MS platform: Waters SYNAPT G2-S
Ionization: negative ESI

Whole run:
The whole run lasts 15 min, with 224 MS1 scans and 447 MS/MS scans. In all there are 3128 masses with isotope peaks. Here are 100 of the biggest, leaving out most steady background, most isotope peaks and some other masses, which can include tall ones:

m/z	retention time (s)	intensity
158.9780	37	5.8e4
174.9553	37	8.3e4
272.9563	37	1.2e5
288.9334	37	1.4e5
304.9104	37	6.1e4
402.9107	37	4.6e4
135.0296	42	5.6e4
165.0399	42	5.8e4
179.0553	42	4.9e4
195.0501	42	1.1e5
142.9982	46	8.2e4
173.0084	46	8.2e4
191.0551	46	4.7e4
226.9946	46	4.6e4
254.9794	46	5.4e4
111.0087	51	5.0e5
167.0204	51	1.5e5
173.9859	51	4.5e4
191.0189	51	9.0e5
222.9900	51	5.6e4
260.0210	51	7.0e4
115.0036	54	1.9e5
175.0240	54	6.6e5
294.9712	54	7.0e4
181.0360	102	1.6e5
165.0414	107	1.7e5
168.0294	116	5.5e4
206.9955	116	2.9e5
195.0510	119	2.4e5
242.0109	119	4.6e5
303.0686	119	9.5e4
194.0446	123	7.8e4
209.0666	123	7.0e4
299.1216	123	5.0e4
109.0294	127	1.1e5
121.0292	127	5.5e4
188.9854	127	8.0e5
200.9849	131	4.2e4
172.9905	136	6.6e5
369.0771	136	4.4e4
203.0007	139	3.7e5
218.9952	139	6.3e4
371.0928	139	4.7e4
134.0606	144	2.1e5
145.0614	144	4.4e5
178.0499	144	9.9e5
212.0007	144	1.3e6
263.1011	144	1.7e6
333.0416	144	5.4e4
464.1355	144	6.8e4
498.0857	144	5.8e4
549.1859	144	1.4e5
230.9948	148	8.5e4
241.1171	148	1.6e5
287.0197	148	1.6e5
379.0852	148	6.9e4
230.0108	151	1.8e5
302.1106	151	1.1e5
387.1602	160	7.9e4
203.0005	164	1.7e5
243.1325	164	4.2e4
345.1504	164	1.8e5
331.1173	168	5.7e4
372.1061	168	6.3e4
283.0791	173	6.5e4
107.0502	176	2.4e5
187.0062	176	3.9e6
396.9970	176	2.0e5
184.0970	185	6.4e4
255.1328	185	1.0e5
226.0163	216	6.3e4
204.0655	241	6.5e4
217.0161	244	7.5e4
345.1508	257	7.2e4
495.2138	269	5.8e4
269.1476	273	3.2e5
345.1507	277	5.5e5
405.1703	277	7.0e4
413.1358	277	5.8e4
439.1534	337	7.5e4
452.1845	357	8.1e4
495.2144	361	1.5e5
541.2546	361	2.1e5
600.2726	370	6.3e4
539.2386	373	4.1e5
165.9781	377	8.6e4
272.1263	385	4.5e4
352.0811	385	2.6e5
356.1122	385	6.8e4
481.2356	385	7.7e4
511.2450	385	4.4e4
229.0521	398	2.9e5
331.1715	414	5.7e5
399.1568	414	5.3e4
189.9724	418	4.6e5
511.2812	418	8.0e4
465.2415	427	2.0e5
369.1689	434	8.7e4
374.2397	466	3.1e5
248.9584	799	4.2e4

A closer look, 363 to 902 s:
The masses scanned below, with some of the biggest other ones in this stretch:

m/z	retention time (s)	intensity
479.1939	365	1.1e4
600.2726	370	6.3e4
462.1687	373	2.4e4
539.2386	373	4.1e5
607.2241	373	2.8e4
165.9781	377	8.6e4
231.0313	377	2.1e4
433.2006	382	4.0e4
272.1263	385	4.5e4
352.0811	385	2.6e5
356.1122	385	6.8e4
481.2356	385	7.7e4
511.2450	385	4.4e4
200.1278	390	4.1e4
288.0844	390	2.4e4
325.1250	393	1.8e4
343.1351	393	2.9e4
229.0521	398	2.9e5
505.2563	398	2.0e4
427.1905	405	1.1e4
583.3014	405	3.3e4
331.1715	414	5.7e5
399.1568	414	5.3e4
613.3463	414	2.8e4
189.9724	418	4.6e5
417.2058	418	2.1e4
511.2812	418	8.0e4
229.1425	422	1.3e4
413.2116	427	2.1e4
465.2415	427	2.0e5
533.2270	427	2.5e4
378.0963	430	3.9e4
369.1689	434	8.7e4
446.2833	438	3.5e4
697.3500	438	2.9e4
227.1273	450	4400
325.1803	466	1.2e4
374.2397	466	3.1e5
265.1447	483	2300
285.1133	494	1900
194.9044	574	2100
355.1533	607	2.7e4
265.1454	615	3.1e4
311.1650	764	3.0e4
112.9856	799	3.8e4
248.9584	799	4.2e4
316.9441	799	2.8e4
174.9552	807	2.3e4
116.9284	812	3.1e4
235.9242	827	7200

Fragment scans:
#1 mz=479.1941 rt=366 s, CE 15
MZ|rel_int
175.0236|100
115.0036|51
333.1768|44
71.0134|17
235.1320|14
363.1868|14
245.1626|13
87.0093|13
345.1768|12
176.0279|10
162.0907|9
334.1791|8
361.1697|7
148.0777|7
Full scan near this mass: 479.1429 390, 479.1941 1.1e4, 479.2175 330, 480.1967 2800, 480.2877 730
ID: Ion formula probably C24H31O10-. Confidence 0.59.
Peak formulas, by exact mass: 71.0134 = C3H3O2- | 87.0093 = C3H3O3- | 115.0036 = C4H3O4- | 175.0236 = C6H7O6-

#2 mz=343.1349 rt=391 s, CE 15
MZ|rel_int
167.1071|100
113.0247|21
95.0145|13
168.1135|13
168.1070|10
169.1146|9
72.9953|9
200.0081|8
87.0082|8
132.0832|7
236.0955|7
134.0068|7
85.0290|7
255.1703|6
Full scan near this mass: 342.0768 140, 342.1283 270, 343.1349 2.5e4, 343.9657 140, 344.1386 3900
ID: Formula: undetermined. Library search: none.

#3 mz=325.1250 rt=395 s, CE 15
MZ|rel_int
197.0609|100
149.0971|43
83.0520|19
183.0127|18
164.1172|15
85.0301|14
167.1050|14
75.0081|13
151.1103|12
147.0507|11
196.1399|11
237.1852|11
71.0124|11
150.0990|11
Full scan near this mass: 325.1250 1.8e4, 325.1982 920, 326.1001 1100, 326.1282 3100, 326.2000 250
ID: Formula: undetermined. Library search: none.

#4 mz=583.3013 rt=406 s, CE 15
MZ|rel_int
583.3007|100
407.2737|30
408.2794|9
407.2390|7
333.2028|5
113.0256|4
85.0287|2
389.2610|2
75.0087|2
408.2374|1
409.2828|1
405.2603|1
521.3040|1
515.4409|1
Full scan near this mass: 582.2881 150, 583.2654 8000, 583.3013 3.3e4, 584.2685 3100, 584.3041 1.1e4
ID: Formula candidates: C32H43N2O8-, score 0.27; C25H48N2O11P-, score 0.11. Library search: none.

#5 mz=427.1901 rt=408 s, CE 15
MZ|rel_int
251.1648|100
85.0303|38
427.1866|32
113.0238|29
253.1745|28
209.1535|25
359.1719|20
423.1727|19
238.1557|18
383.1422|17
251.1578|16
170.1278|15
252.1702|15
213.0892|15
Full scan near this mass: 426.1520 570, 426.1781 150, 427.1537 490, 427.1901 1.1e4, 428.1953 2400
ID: Mass differences fit C6H8O6 to 251.1578. Formula candidates: C20H31N2O6S-, score 0.14. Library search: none.

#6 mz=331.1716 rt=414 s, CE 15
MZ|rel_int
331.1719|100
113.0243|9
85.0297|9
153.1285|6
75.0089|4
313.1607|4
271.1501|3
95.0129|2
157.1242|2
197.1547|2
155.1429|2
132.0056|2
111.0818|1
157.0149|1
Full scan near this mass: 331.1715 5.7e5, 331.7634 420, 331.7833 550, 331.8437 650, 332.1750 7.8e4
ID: Mass differences fit H2O to 313.1607, C2H4O2 to 271.1501. Formula candidates: C11H27N2O9-, score 0.20. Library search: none.

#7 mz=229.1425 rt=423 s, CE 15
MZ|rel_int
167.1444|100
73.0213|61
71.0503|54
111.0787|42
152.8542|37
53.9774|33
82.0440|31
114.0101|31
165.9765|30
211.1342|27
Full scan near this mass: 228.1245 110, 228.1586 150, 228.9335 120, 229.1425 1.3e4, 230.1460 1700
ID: Ion formula C12H21O4-; adduct and structure open. This scan alone may not settle the call.

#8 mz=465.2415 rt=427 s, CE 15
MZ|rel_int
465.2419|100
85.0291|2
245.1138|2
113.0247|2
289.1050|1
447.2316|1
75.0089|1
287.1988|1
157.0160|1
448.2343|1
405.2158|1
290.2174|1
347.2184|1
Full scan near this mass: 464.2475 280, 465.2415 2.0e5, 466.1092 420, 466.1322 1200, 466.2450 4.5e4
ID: Ion formula probably C25H35O8-. What was isolated is the M+2 isotope of that ion.

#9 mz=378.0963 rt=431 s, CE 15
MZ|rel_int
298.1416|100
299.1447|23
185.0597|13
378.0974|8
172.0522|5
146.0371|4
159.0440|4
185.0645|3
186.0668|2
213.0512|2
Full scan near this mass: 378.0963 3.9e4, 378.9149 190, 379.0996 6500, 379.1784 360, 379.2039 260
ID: Mass differences fit SO3 to 298.1416. Formula candidates: C13H20N3O8S-, score 0.30. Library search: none.

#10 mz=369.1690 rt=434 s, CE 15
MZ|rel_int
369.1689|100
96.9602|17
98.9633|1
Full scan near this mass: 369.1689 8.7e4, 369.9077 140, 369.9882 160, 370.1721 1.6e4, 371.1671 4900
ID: Ion formula probably C22H25O5-. Possibly formed in the source.

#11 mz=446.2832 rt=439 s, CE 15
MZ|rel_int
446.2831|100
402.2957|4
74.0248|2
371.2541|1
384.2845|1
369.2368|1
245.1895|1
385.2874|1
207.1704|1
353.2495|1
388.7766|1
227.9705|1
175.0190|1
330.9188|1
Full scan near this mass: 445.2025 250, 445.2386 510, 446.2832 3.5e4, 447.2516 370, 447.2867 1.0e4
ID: Mass differences fit CO2 to 402.2957, C2H5NO2 to 371.2541. Formula candidates: C25H40N3O2S-, score 0.10. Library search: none.

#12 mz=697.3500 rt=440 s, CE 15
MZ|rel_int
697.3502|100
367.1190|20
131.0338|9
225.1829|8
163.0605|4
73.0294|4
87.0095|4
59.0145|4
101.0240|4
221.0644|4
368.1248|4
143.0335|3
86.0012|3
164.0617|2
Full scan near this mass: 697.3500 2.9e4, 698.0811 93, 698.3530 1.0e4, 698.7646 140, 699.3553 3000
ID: Formula: undetermined. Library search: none.

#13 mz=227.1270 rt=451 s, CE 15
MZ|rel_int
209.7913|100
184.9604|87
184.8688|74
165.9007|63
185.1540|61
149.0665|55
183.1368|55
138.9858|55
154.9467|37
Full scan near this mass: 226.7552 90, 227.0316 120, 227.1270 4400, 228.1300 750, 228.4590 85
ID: Ion formula C12H19O4-; adduct and structure open. This scan alone may not settle the call. Much of the strong signal is not assigned to this ion.

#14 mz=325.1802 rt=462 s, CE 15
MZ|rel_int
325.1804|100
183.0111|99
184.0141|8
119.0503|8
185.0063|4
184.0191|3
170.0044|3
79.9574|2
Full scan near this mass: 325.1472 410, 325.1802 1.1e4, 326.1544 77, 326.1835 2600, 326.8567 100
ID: Reads as iron adduct ion (FeC12H33N2O4-). Confidence 0.54.

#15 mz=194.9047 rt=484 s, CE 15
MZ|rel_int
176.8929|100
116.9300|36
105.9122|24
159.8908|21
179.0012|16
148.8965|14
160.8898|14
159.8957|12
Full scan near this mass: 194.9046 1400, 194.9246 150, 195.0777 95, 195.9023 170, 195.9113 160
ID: Likely inorganic or metal-containing ion. Confidence 0.80.

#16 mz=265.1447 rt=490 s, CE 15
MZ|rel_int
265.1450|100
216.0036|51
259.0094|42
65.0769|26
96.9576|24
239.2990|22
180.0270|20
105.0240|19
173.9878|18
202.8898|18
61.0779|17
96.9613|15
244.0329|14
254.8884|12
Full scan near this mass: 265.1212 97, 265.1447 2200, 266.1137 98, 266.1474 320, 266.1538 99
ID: Ion formula probably C15H21O4-. This scan alone may not settle the call. Much of the strong signal is not assigned to this ion.

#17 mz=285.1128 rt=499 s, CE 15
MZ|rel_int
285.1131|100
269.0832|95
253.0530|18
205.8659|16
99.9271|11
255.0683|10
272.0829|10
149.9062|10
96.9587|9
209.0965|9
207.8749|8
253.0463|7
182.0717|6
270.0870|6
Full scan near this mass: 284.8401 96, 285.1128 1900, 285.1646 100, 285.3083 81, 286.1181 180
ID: Ion formula probably C17H17O4-. This scan alone may not settle the call. Confidence 0.74.
Structure candidates for C17H18O4 [M-H]-, most likely first: 7,3'-Dihydroxy-4'-methoxy-8-methylflavan, COc1ccc(C2CCc3ccc(O)c(C)c3O2)cc1O, p=15% | 3-[2-(3,4-dimethoxyphenyl)ethenyl]-5-methoxyphenol, COc1cc(O)cc(C=Cc2ccc(OC)c(OC)c2)c1, p=5% | Trilepisflavan, COc1ccc(C2CCc3ccc(O)cc3O2)cc1OC, p=4% | something else, p=76%
Peak formulas, by exact mass: 209.0965 = C15H13O- (loss of C2H4O3) | 255.0683 = C15H11O4- (loss of C2H6) | 269.0832 = C16H13O4- (loss of CH4) | 285.1131 = precursor

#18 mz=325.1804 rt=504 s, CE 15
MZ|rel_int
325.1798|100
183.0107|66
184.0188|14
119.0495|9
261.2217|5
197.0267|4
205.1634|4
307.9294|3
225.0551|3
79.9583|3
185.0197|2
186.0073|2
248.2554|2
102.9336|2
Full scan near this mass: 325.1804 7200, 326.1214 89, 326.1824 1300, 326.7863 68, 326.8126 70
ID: Reads as iron adduct ion (FeC12H33N2O4-). Confidence 0.54.

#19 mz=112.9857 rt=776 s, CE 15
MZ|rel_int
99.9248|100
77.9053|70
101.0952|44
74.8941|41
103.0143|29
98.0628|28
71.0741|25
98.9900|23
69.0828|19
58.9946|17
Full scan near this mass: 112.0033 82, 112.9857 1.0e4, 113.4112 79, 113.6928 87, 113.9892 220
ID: Ion formula probably C2F3O2-. Much of the strong signal is not assigned to this ion.

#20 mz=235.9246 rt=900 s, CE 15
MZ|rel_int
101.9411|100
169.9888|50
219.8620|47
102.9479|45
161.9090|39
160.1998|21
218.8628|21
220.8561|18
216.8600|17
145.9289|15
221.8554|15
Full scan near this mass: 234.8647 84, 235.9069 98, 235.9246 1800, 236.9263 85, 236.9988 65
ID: Likely inorganic or metal-containing ion. This scan alone may not settle the call. Confidence 0.78.

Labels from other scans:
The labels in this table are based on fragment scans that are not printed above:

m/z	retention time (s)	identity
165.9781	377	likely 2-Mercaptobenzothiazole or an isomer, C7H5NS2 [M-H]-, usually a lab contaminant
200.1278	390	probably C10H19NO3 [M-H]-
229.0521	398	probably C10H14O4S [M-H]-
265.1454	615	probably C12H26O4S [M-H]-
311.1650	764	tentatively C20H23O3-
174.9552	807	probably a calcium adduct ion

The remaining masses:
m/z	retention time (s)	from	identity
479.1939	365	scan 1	tentatively C24H31O10-
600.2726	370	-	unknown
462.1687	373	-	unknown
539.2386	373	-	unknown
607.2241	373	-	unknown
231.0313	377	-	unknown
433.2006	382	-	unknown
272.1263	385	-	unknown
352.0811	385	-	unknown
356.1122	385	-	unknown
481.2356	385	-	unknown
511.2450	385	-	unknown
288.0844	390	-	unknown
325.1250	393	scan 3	unknown
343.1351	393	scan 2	unknown
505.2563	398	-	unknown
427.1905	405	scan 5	unknown
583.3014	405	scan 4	unknown
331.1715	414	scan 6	unknown
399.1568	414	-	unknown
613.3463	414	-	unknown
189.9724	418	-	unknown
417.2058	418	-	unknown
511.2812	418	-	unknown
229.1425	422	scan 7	probably C12H21O4-
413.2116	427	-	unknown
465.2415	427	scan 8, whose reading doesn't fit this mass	unknown
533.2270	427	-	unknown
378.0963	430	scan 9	unknown
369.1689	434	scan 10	tentatively C22H25O5-
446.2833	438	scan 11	unknown
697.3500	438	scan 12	unknown
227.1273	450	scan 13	probably C12H19O4- (the spectrum may be mixed)
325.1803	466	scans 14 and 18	probably an iron adduct ion
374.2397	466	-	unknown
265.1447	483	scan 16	tentatively C15H21O4- (the spectrum may be mixed)
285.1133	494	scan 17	tentatively C17H17O4-
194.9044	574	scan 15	probably an inorganic or metal-containing ion
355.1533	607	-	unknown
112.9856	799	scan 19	tentatively C2F3O2- (the spectrum may be mixed)
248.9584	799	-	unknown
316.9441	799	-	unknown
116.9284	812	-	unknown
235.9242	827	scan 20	probably an inorganic or metal-containing ion